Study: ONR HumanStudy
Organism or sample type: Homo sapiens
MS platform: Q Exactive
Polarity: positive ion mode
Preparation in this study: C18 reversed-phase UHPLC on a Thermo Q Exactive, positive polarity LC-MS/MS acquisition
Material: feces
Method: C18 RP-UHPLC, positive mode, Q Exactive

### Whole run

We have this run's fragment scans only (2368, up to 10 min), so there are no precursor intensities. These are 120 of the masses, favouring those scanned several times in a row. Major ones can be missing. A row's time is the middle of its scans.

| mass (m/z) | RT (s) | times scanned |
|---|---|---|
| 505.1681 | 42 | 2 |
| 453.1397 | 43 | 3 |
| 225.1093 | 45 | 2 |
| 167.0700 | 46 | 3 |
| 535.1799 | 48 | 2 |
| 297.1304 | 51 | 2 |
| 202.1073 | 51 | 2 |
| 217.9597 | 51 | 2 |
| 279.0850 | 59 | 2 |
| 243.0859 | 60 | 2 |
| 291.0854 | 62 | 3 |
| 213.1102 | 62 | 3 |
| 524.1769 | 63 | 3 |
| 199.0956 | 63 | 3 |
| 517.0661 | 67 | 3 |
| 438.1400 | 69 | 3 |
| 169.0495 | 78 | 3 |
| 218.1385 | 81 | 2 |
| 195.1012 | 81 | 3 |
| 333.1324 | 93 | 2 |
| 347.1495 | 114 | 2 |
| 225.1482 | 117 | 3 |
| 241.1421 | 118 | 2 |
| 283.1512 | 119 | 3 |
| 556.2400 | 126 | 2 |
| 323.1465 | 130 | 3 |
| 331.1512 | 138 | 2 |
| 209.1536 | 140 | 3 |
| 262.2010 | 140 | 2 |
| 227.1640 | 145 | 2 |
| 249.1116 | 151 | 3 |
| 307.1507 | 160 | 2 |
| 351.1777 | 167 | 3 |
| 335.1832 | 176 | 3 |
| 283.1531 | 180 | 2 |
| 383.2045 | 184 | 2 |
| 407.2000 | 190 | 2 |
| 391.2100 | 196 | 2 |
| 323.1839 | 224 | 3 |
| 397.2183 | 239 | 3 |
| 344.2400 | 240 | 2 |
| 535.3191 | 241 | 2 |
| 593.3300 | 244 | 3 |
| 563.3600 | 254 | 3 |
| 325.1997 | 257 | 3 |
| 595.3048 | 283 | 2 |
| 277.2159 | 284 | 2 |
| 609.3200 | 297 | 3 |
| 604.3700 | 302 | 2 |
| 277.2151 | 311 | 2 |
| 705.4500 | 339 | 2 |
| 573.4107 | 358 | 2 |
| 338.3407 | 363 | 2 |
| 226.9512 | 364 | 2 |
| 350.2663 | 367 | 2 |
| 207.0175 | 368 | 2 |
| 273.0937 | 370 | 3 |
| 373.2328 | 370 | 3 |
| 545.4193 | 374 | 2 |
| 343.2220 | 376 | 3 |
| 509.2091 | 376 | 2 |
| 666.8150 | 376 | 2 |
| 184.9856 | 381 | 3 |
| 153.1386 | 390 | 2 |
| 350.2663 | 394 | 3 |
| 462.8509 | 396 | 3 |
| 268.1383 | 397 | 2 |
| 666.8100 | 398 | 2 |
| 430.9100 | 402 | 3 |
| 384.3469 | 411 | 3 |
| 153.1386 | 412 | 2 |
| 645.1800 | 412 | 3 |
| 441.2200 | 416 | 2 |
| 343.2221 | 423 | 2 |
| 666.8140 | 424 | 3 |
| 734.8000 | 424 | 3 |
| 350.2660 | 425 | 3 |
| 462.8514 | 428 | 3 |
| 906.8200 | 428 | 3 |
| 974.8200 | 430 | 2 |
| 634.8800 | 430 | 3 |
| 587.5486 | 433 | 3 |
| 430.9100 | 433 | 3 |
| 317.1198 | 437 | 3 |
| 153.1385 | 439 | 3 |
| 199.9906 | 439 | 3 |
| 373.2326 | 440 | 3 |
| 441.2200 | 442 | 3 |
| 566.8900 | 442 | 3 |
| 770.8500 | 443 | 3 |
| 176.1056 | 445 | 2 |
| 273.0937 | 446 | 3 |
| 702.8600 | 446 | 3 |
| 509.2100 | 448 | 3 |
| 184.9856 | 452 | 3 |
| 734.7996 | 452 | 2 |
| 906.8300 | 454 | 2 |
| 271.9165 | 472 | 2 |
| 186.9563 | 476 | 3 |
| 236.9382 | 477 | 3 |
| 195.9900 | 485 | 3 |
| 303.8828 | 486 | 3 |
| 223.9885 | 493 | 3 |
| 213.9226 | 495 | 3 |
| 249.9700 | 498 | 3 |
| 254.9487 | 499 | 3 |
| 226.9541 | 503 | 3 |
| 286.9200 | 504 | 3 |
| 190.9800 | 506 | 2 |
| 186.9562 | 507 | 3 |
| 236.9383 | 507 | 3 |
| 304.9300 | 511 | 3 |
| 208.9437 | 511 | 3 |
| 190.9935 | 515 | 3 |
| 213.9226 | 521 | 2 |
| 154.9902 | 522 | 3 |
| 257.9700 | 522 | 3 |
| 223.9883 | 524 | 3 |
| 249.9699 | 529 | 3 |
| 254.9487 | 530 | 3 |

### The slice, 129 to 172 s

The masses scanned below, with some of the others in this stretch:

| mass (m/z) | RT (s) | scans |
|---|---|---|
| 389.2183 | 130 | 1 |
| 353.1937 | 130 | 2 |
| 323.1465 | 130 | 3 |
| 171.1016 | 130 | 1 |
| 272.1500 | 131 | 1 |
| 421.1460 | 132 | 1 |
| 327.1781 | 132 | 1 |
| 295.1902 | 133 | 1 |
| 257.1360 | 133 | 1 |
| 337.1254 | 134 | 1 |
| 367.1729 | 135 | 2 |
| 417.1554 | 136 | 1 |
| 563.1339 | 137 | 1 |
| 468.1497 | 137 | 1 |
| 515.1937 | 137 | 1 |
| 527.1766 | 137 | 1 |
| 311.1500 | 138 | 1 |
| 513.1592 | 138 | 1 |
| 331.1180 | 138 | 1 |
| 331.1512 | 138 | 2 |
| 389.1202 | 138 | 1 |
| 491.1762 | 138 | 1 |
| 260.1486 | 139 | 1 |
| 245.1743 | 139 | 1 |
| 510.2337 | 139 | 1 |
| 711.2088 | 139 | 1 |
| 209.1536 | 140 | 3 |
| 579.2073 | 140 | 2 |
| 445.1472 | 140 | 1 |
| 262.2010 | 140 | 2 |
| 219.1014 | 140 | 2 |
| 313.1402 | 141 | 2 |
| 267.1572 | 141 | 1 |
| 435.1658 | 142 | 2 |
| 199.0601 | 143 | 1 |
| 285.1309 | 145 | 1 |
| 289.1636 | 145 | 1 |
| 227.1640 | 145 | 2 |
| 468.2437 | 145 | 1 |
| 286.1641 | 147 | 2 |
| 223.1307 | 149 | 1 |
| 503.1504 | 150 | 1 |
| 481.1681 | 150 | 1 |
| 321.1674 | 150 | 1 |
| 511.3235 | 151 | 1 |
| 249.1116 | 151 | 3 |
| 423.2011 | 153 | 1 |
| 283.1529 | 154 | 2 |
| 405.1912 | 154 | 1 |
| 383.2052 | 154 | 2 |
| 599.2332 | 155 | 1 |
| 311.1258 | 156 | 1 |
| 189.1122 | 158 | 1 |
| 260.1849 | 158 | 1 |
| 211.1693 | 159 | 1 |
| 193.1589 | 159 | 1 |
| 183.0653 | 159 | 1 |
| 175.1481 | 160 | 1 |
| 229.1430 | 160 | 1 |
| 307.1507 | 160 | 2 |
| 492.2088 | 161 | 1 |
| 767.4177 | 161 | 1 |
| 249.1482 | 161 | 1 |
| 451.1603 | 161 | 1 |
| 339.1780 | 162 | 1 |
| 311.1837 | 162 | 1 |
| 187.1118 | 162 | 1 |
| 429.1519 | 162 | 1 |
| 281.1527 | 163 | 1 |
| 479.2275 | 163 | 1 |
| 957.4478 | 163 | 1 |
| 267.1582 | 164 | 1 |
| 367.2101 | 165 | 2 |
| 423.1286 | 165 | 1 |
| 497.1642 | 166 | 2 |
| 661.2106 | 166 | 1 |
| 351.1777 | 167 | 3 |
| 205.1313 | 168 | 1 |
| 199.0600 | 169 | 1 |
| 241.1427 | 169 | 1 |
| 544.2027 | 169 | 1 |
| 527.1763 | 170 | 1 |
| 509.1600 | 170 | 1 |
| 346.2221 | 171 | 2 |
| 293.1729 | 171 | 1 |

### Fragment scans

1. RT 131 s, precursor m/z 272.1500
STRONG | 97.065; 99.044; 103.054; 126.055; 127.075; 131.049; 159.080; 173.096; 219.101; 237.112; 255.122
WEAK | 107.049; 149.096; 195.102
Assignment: Ion formula probably C13H22NO5+.
Peak formulas, by exact mass:
m/z 97.065 C6H9O+
m/z 99.044 C5H7O2+
m/z 103.054 C8H7+
m/z 107.049 C7H7O+
m/z 127.075 C7H11O2+
m/z 131.049 C9H7O+
m/z 149.096 C10H13O+
m/z 159.080 C11H11O+
m/z 173.096 C12H13O+
m/z 195.102 C11H15O3+ (C2H7NO2 lost)
m/z 219.101 C13H15O3+ (2 H2O + NH3 lost)
m/z 237.112 C13H17O4+ (H2O + NH3 lost)
m/z 255.122 C13H19O5+ (NH3 lost)

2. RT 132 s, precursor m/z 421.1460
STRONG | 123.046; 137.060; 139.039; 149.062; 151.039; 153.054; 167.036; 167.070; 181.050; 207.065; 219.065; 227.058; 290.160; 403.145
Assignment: C21H25O9+; most likely C21H24O9 as [M+H]+. No structure assigned. A better scan would help confirm this.
Peak formulas, by exact mass:
m/z 137.060 C8H9O2+
m/z 139.039 C7H7O3+
m/z 151.039 C8H7O3+
m/z 153.054 C8H9O3+
m/z 167.070 C9H11O3+
m/z 181.050 C9H9O4+
m/z 207.065 C11H11O4+
m/z 219.065 C12H11O4+

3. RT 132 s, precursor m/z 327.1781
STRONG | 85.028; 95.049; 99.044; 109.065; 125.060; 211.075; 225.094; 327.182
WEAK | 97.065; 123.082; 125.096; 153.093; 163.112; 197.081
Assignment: Low-mass fragments fit 85.028 C4H5O2+.

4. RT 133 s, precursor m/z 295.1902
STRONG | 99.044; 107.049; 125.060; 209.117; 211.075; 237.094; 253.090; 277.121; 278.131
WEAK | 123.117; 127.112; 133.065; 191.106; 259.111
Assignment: Ion formula probably C17H27O4+.
Peak formulas, by exact mass:
m/z 99.044 C5H7O2+
m/z 107.049 C7H7O+
m/z 123.117 C9H15+
m/z 125.060 C7H9O2+
m/z 127.112 C8H15O+
m/z 133.065 C9H9O+
m/z 191.106 C12H15O2+
m/z 209.117 C12H17O3+ (C5H10O lost)

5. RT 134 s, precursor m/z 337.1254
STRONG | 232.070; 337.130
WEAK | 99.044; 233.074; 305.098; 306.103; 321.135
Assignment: Losses from the precursor: CH4O to 305.098.

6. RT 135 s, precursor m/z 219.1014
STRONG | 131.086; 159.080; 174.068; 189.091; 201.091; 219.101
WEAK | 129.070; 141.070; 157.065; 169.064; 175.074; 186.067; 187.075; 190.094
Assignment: Ion formula C13H15O3+; adduct and structure open.
Peak formulas, by exact mass:
m/z 129.070 C10H9+ (C3H6O3 lost)
m/z 131.086 C10H11+ (C3H4O3 lost)
m/z 141.070 C11H9+ (C2H6O3 lost)
m/z 157.065 C11H9O+ (C2H6O2 lost)
m/z 159.080 C11H11O+ (C2H4O2 lost)
m/z 169.064 C12H9O+
m/z 175.074 C11H11O2+ (C2H4O lost)
m/z 187.075 C12H11O2+ (CH4O lost)
m/z 189.091 C12H13O2+ (CH2O lost)
m/z 201.091 C13H13O2+ (H2O lost)
m/z 219.101 C13H15O3+ precursor

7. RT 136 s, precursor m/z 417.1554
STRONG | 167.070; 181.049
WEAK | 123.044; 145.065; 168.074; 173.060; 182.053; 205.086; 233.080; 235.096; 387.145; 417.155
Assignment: Ion formula probably C22H25O8+. A better scan would help confirm this.
Candidates for C22H26O9 [M+H-H2O]+, with the chance of each:
Ciwujiatone, COc1cc(C(=O)C2COC(c3cc(OC)c(O)c(OC)c3)C2CO)cc(OC)c1O 0.27
other 0.73
Peak formulas, by exact mass:
m/z 145.065 C10H9O+
m/z 167.070 C9H11O3+
m/z 173.060 C11H9O2+
m/z 181.049 C9H9O4+
m/z 205.086 C12H13O3+
m/z 233.080 C13H13O4+
m/z 235.096 C13H15O4+
m/z 387.145 C21H23O7+ (CH2O lost)
m/z 417.155 C22H25O8+ precursor

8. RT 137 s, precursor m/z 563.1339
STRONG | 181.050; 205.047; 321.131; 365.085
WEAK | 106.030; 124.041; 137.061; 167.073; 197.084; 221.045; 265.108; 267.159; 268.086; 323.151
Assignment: C24H28NaO14+; most likely C24H28O14 as [M+Na]+. No structure assigned. Likely class: Tannins.
Candidates for C24H28O14 [M+Na]+, with the chance of each:
COc1cc(C(=O)OCC2OC(Oc3c(OC)cc(C(=O)O)cc3OC)C(O)C(O)C2O)cc(OC)c1O 0.45
COc1cc(C(=O)OCC2OC(OC(=O)c3cc(OC)c(O)c(OC)c3)C(O)C(O)C2O)cc(OC)c1O 0.23
other 0.32
Peak formulas, by exact mass:
m/z 137.061 C8H9O2+
m/z 181.050 C9H9O4+
m/z 205.047 C9H10NaO4+
m/z 221.045 C11H9O5+
m/z 265.108 C14H17O5+
m/z 267.159 C15H23O4+
m/z 323.151 C17H23O6+

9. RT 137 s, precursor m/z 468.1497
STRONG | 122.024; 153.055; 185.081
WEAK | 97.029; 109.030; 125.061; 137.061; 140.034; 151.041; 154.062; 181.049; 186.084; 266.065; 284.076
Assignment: C21H26NO11+; most likely C21H25NO11 as [M+H]+. No structure assigned.
Peak formulas, by exact mass:
m/z 97.029 C5H5O2+
m/z 122.024 C6H4NO2+
m/z 140.034 C6H6NO3+
m/z 153.055 C8H9O3+
m/z 181.049 C9H9O4+
m/z 185.081 C9H13O4+
m/z 266.065 C12H12NO6+
m/z 284.076 C12H14NO7+

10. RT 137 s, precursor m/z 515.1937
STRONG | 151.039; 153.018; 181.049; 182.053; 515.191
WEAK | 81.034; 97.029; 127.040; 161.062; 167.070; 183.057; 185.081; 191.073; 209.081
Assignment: Low-mass fragments fit 97.029 C5H5O2+, 81.034 C5H5O+.

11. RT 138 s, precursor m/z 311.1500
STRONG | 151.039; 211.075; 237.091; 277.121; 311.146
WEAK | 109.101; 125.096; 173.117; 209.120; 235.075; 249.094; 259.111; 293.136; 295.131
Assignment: Low-mass fragments fit 109.101 C8H13+.

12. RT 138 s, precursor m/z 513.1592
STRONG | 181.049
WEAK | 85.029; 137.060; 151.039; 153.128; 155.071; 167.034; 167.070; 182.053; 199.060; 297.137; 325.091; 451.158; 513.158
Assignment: C21H30NaO13+; most likely C21H30O13 as [M+Na]+. No structure assigned. Likely class: Saccharolipids. This ion alone may not settle the call.
Peak formulas, by exact mass:
m/z 85.029 C4H5O2+
m/z 151.039 C8H7O3+
m/z 153.128 C10H17O+
m/z 167.034 C8H7O4+
m/z 167.070 C9H11O3+
m/z 181.049 C9H9O4+
m/z 199.060 C9H11O5+
m/z 451.158 C20H28NaO10+ (CH2O3 lost)
m/z 513.158 C21H30NaO13+ precursor

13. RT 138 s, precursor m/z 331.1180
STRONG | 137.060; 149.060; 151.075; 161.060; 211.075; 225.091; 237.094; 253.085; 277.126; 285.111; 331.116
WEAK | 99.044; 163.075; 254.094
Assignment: C18H19O6+; most likely C18H18O6 as [M+H]+. No structure assigned.
Candidates for C18H18O6 [M+H]+, with the chance of each:
Ficusal, COc1cc(C2Oc3c(OC)cc(C=O)cc3C2CO)ccc1O 0.34
COc1cc(O)cc(C2Oc3c(OC)cc(C=O)cc3C2CO)c1 0.10
other 0.56
Peak formulas, by exact mass:
m/z 99.044 C5H7O2+
m/z 137.060 C8H9O2+
m/z 149.060 C9H9O2+
m/z 151.075 C9H11O2+
m/z 161.060 C10H9O2+
m/z 163.075 C10H11O2+
m/z 211.075 C14H11O2+
m/z 225.091 C15H13O2+
m/z 253.085 C16H13O3+ (C2H6O3 lost)
m/z 285.111 C17H17O4+ (CH2O2 lost)
m/z 331.116 C18H19O6+ precursor

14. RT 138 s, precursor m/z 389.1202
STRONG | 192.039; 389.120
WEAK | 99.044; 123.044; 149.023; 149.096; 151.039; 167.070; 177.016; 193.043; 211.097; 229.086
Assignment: C18H22NaO8+; most likely C18H22O8 as [M+Na]+. No structure assigned.
Peak formulas, by exact mass:
m/z 149.023 C8H5O3+
m/z 149.096 C10H13O+
m/z 177.016 C7H6NaO4+
m/z 229.086 C14H13O3+
m/z 389.120 C18H22NaO8+ precursor

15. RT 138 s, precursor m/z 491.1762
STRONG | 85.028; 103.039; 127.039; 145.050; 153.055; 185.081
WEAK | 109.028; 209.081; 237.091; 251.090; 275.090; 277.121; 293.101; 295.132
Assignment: Appears at about the same time as scan 12, and the two masses fit one molecule, C21H30O13, as [M+Na]+ there and [M+H]+ here. So this ion is probably C21H31O13+.
Candidates for C21H30O13 [M+H]+, with the chance of each:
COc1cc(OC2OC(COC(=O)CC(C)(O)CC(=O)O)C(O)C(O)C2O)cc(OC)c1OC (in silico) 0.21
other 0.79
Peak formulas, by exact mass:
m/z 85.028 C4H5O2+
m/z 103.039 C4H7O3+
m/z 109.028 C6H5O2+
m/z 127.039 C6H7O3+
m/z 145.050 C6H9O4+
m/z 153.055 C8H9O3+
m/z 185.081 C9H13O4+
m/z 209.081 C11H13O4+
m/z 237.091 C16H13O2+
m/z 251.090 C13H15O5+
m/z 277.121 C19H17O2+
m/z 293.101 C15H17O6+
m/z 295.132 C19H19O3+

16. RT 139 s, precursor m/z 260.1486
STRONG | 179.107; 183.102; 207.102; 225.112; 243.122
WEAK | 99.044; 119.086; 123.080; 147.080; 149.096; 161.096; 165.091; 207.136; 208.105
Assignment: C12H22NO5+; most likely C12H18O5 as [M+NH4]+. No structure assigned.
Peak formulas, by exact mass:
m/z 99.044 C5H7O2+
m/z 119.086 C9H11+
m/z 147.080 C10H11O+
m/z 149.096 C10H13O+
m/z 161.096 C11H13O+
m/z 165.091 C10H13O2+
m/z 179.107 C11H15O2+
m/z 183.102 C10H15O3+ (C2H7NO2 lost)
m/z 207.102 C12H15O3+ (2 H2O + NH3 lost)
m/z 225.112 C12H17O4+ (H2O + NH3 lost)
m/z 243.122 C12H19O5+ (NH3 lost)

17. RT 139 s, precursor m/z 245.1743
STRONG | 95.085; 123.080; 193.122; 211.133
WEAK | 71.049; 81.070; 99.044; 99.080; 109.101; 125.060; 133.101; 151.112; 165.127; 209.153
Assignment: C13H25O4+; most likely C13H24O4 as [M+H]+. No structure assigned.
Peak formulas, by exact mass:
m/z 71.049 C4H7O+
m/z 81.070 C6H9+
m/z 95.085 C7H11+
m/z 99.044 C5H7O2+
m/z 99.080 C6H11O+
m/z 109.101 C8H13+
m/z 125.060 C7H9O2+
m/z 133.101 C10H13+
m/z 151.112 C10H15O+
m/z 165.127 C11H17O+
m/z 193.122 C12H17O2+
m/z 209.153 C13H21O2+ (2 H2O lost)
m/z 211.133 C12H19O3+

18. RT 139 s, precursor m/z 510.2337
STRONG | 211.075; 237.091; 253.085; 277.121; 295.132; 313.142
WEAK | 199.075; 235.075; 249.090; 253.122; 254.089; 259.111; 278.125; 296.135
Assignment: C25H36NO10+; most likely C25H32O10 as [M+NH4]+. No structure assigned.
Peak formulas, by exact mass:
m/z 199.075 C13H11O2+
m/z 211.075 C14H11O2+
m/z 235.075 C16H11O2+
m/z 237.091 C16H13O2+
m/z 249.090 C17H13O2+
m/z 253.085 C16H13O3+
m/z 253.122 C17H17O2+
m/z 259.111 C19H15O+
m/z 277.121 C19H17O2+
m/z 313.142 C19H21O4+

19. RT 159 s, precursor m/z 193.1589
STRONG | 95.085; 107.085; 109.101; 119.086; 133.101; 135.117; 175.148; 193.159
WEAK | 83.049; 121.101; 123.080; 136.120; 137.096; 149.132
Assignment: Ion formula C13H21O+; adduct and structure open.
Peak formulas, by exact mass:
m/z 83.049 C5H7O+
m/z 95.085 C7H11+ (C6H10O lost)
m/z 107.085 C8H11+ (C5H10O lost)
m/z 109.101 C8H13+ (C5H8O lost)
m/z 119.086 C9H11+ (C4H10O lost)
m/z 133.101 C10H13+ (C3H8O lost)
m/z 135.117 C10H15+ (C3H6O lost)
m/z 137.096 C9H13O+ (C4H8 lost)
m/z 149.132 C11H17+ (C2H4O lost)
m/z 175.148 C13H19+ (H2O lost)
m/z 193.159 C13H21O+ precursor

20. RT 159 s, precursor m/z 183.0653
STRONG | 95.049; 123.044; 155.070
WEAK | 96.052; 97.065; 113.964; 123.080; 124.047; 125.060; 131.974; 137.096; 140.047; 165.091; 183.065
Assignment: C9H11O4+; most likely C9H10O4 as [M+H]+. No structure assigned.
Candidates for C9H10O4 [M+H]+, with the chance of each:
Syringaldehyde, COc1cc(C=O)cc(OC)c1O 0.14
5-hydroxy-2,4-dimethoxybenzaldehyde, COc1cc(OC)c(C=O)cc1O 0.03
4-hydroxy-2,5-dimethoxybenzaldehyde, COc1cc(C=O)c(OC)cc1O 0.03
other 0.80
Peak formulas, by exact mass:
m/z 95.049 C6H7O+ (C3H4O3 lost)
m/z 123.044 C7H7O2+ (C2H4O2 lost)
m/z 125.060 C7H9O2+ (C2H2O2 lost)
m/z 155.070 C8H11O3+ (CO lost)
m/z 183.065 C9H11O4+ precursor

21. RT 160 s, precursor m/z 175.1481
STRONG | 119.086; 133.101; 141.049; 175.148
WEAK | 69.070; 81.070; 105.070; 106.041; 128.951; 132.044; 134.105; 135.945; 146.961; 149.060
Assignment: Ion formula C13H19+; adduct and structure open.
Peak formulas, by exact mass:
m/z 69.070 C5H9+
m/z 81.070 C6H9+ (C7H10 lost)
m/z 105.070 C8H9+ (C5H10 lost)
m/z 119.086 C9H11+ (C4H8 lost)
m/z 133.101 C10H13+ (C3H6 lost)
m/z 175.148 C13H19+ precursor

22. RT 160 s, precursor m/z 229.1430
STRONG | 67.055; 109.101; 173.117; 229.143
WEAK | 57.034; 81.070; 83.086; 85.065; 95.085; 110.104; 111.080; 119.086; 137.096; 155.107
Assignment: C12H21O4+; most likely C12H20O4 as [M+H]+. No structure assigned.
Peak formulas, by exact mass:
m/z 57.034 C3H5O+
m/z 67.055 C5H7+
m/z 81.070 C6H9+
m/z 83.086 C6H11+
m/z 85.065 C5H9O+
m/z 95.085 C7H11+
m/z 109.101 C8H13+
m/z 111.080 C7H11O+
m/z 119.086 C9H11+
m/z 137.096 C9H13O+ (C3H8O3 lost)
m/z 155.107 C9H15O2+ (C3H6O2 lost)
m/z 173.117 C9H17O3+ (C3H4O lost)
m/z 229.143 C12H21O4+ precursor

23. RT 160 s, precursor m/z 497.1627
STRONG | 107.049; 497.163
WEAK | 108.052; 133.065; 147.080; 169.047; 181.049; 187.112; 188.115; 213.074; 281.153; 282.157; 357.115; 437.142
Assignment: C21H30NaO12+; most likely C21H30O12 as [M+Na]+. No structure assigned.
Peak formulas, by exact mass:
m/z 107.049 C7H7O+
m/z 133.065 C9H9O+
m/z 147.080 C10H11O+
m/z 169.047 C6H10NaO4+
m/z 181.049 C9H9O4+
m/z 187.112 C13H15O+
m/z 213.074 C8H14NaO5+
m/z 437.142 C19H26NaO10+ (C2H4O2 lost)
m/z 497.163 C21H30NaO12+ precursor

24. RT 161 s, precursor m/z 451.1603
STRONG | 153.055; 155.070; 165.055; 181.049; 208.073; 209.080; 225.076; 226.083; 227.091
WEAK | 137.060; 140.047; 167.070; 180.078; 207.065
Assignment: Ion formula C22H27O10+; adduct and structure open. Likely class: Organooxygen compounds.
Peak formulas, by exact mass:
m/z 137.060 C8H9O2+
m/z 153.055 C8H9O3+
m/z 155.070 C8H11O3+
m/z 165.055 C9H9O3+
m/z 167.070 C9H11O3+
m/z 181.049 C9H9O4+
m/z 207.065 C11H11O4+
m/z 209.080 C11H13O4+
m/z 225.076 C11H13O5+
m/z 227.091 C11H15O5+

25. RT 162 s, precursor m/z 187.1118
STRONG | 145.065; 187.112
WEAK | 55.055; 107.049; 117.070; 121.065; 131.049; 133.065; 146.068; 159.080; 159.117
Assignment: Ion formula C13H15O+; adduct and structure open.
Peak formulas, by exact mass:
m/z 107.049 C7H7O+ (C6H8 lost)
m/z 117.070 C9H9+ (C4H6O lost)
m/z 121.065 C8H9O+ (C5H6 lost)
m/z 131.049 C9H7O+ (C4H8 lost)
m/z 133.065 C9H9O+ (C4H6 lost)
m/z 145.065 C10H9O+ (C3H6 lost)
m/z 159.080 C11H11O+ (C2H4 lost)
m/z 159.117 C12H15+ (CO lost)
m/z 187.112 C13H15O+ precursor

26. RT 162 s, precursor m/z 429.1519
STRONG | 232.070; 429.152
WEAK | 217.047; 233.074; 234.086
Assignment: C21H26NaO8+; most likely C21H26O8 as [M+Na]+. No structure assigned.
Candidates for C21H26O8 [M+Na]+, with the chance of each:
COc1cc(C(O)C(CO)Oc2c(OC)cc(C=CCO)cc2OC)ccc1O 0.16
other 0.84
Peak formulas, by exact mass:
m/z 217.047 C10H10NaO4+
m/z 429.152 C21H26NaO8+ precursor

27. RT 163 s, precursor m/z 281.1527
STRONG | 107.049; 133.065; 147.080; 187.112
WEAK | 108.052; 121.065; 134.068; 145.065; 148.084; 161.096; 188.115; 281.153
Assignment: Ion formula C19H21O2+; adduct and structure open.
Peak formulas, by exact mass:
m/z 107.049 C7H7O+
m/z 121.065 C8H9O+
m/z 133.065 C9H9O+
m/z 145.065 C10H9O+
m/z 147.080 C10H11O+
m/z 161.096 C11H13O+
m/z 187.112 C13H15O+ (C6H6O lost)
m/z 281.153 C19H21O2+ precursor

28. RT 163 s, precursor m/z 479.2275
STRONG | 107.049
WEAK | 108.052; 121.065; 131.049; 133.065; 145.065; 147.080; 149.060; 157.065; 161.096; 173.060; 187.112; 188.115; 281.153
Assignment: [M+H]+ of C25H34O9; a weak lead is OCC1OC(OC(CCc2ccc(O)cc2)CC(O)CCc2ccc(O)cc2)C(O)C(O)C1O or something close to it.
Peak formulas, by exact mass:
m/z 107.049 C7H7O+
m/z 131.049 C9H7O+
m/z 133.065 C9H9O+
m/z 145.065 C10H9O+
m/z 147.080 C10H11O+
m/z 149.060 C9H9O2+
m/z 157.065 C11H9O+
m/z 161.096 C11H13O+
m/z 173.060 C11H9O2+
m/z 187.112 C13H15O+
m/z 281.153 C19H21O2+

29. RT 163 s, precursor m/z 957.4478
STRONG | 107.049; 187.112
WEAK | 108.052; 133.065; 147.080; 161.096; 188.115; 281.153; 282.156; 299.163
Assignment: Elutes with scan 28, and together they fit one molecule, C25H34O9, as [M+H]+ there and [2M+H]+ here. So this ion is probably C50H69O18+.
Peak formulas, by exact mass:
m/z 107.049 C7H7O+
m/z 133.065 C9H9O+
m/z 147.080 C10H11O+
m/z 161.096 C11H13O+
m/z 187.112 C13H15O+
m/z 281.153 C19H21O2+
m/z 299.163 C19H23O3+

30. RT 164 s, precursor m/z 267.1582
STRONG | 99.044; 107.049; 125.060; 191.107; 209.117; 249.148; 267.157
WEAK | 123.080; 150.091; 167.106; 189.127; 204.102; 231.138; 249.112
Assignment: Ion formula C15H23O4+; adduct and structure open.
Peak formulas, by exact mass:
m/z 99.044 C5H7O2+
m/z 107.049 C7H7O+
m/z 125.060 C7H9O2+
m/z 167.106 C10H15O2+
m/z 189.127 C13H17O+ (C2H6O3 lost)
m/z 191.107 C12H15O2+ (C3H8O2 lost)
m/z 209.117 C12H17O3+ (C3H6O lost)
m/z 231.138 C15H19O2+ (2 H2O lost)
m/z 249.148 C15H21O3+ (H2O lost)
m/z 267.157 C15H23O4+ precursor

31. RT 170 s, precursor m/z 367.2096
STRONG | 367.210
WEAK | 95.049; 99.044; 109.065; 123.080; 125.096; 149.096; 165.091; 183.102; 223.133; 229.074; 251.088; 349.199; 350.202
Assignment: C20H31O6+; most likely C20H30O6 as [M+H]+. No structure assigned. A better scan would help confirm this.
Peak formulas, by exact mass:
m/z 95.049 C6H7O+
m/z 99.044 C5H7O2+
m/z 109.065 C7H9O+
m/z 149.096 C10H13O+
m/z 165.091 C10H13O2+
m/z 183.102 C10H15O3+
m/z 223.133 C13H19O3+
m/z 349.199 C20H29O5+ (H2O lost)
m/z 367.210 C20H31O6+ precursor

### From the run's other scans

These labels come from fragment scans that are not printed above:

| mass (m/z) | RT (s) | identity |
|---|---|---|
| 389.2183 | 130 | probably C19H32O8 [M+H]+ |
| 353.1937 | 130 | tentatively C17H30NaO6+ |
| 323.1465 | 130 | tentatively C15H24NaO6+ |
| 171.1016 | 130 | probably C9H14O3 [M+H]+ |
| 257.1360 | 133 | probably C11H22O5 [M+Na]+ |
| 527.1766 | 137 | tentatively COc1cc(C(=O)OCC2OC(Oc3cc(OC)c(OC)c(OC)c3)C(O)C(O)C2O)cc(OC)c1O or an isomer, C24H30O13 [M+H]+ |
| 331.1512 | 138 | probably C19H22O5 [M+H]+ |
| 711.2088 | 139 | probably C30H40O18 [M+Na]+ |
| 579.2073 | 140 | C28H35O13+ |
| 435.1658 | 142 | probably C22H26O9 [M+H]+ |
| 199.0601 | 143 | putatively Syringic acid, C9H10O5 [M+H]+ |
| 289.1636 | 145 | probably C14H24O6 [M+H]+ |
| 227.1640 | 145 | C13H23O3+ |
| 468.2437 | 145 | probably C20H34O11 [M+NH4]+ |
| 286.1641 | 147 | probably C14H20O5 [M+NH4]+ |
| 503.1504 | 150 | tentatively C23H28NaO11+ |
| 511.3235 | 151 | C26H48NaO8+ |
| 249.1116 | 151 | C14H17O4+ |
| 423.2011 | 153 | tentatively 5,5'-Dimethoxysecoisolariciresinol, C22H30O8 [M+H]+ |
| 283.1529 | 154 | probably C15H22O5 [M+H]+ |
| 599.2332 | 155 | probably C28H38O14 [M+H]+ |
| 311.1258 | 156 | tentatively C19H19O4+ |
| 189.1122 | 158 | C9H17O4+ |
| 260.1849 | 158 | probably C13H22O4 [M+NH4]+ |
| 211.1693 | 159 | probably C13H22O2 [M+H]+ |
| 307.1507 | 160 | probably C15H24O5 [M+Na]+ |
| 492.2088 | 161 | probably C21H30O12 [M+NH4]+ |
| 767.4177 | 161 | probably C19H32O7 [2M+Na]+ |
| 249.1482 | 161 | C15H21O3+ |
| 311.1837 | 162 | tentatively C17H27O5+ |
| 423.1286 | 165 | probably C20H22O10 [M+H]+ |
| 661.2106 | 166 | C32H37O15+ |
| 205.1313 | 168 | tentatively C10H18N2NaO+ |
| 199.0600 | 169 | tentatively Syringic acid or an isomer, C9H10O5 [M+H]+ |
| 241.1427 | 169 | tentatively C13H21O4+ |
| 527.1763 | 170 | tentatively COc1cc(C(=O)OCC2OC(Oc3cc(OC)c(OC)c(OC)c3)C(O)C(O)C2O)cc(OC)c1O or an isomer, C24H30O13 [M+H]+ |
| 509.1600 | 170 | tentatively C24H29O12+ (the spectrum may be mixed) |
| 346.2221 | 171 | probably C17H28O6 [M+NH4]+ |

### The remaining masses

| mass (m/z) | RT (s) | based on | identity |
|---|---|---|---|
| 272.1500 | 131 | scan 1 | tentatively C13H22NO5+ |
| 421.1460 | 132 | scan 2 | probably C21H24O9 [M+H]+ |
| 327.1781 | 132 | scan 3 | not assigned |
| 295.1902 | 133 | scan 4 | tentatively C17H27O4+ |
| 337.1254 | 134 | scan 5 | not assigned |
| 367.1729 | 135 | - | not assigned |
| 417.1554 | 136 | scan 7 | tentatively C22H25O8+ |
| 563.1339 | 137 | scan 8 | probably C24H28O14 [M+Na]+ |
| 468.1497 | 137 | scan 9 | probably C21H25NO11 [M+H]+ |
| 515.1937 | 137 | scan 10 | not assigned |
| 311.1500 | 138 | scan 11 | not assigned |
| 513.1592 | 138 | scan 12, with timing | probably [M+Na]+ of the molecule that gives 491.1762 (C21H30O13) |
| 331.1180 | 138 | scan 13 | probably C18H18O6 [M+H]+ |
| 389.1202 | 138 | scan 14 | probably C18H22O8 [M+Na]+ |
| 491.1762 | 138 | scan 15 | probably C21H30O13 [M+H]+ |
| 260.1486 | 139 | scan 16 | probably C12H18O5 [M+NH4]+ |
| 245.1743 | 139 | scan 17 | probably C13H24O4 [M+H]+ |
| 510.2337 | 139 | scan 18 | probably C25H32O10 [M+NH4]+ |
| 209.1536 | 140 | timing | probably [M+H-2H2O]+ of the molecule that gives 245.1743 (C13H24O4) |
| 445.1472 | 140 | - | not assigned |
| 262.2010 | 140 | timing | probably [M+NH4]+ of the molecule that gives 245.1743 (C13H24O4) |
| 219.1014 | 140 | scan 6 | C13H15O3+ |
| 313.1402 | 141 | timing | probably [M+H-H2O]+ of the molecule that gives 331.1512 (C19H22O5) |
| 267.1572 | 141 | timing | probably [M+Na]+ of the molecule that gives 245.1743 (C13H24O4) |
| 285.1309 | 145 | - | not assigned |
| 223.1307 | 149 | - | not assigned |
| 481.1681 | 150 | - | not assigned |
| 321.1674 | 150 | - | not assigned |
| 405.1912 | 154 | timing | probably [M+H-H2O]+ of the molecule that gives 423.2011 (tentatively 5,5'-Dimethoxysecoisolariciresinol) |
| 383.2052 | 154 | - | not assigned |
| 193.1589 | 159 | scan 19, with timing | probably [M+H-H2O]+ of the molecule that gives 211.1693 (C13H22O2) |
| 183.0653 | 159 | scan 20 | probably C9H10O4 [M+H]+ |
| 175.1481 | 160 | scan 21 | C13H19+ |
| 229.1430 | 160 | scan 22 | probably C12H20O4 [M+H]+ |
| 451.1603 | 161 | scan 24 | C22H27O10+ |
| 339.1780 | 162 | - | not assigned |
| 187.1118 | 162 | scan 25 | C13H15O+ |
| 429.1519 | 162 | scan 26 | probably C21H26O8 [M+Na]+ |
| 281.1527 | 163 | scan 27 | C19H21O2+ |
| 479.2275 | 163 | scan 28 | tentatively OCC1OC(OC(CCc2ccc(O)cc2)CC(O)CCc2ccc(O)cc2)C(O)C(O)C1O or an isomer, C25H34O9 [M+H]+ |
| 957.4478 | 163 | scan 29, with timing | probably [2M+H]+ of the molecule that gives 479.2275 (C25H34O9) |
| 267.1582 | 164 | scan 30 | C15H23O4+ |
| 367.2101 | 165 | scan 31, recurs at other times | probably C20H30O6 [M+H]+ (perhaps background, or a peak's tail) |
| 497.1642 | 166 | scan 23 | probably C21H30O12 [M+Na]+ |
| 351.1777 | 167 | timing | probably [M+Na]+ of the molecule that gives 346.2221 (C17H28O6) |
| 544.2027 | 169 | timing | probably [M+NH4]+ of the molecule that gives 527.1763 (C24H30O13) |
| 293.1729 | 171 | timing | probably [M+H-2H2O]+ of the molecule that gives 346.2221 (C17H28O6) |

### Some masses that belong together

- At 138 s, 2 masses probably come from one molecule, C19H22O5: 331.1512 [M+H]+ and 313.1402 [M+H-H2O]+.
- At 138 s, 2 masses probably come from one molecule, C21H30O13: 491.1762 [M+H]+ and 513.1592 [M+Na]+.
- At 139 s, 4 masses probably come from one molecule, C13H24O4: 245.1743 [M+H]+, 267.1572 [M+Na]+, 262.2010 [M+NH4]+ and 209.1536 [M+H-2H2O]+.
- At 153 s, 2 masses probably come from one molecule, tentatively 5,5'-Dimethoxysecoisolariciresinol (C22H30O8): 423.2011 [M+H]+ and 405.1912 [M+H-H2O]+.
- At 159 s, 2 masses probably come from one molecule, C13H22O2: 211.1693 [M+H]+ and 193.1589 [M+H-H2O]+.
- At 163 s, 2 masses probably come from one molecule, tentatively OCC1OC(OC(CCc2ccc(O)cc2)CC(O)CCc2ccc(O)cc2)C(O)C(O)C1O or an isomer (C25H34O9): 479.2275 [M+H]+ and 957.4478 [2M+H]+.
- At 170 s, 2 masses probably come from one molecule, tentatively COc1cc(C(=O)OCC2OC(Oc3cc(OC)c(OC)c(OC)c3)C(O)C(O)C2O)cc(OC)c1O or an isomer (C24H30O13): 527.1763 [M+H]+ and 544.2027 [M+NH4]+.
- At 171 s, 3 masses probably come from one molecule, C17H28O6: 346.2221 [M+NH4]+, 351.1777 [M+Na]+ and 293.1729 [M+H-2H2O]+.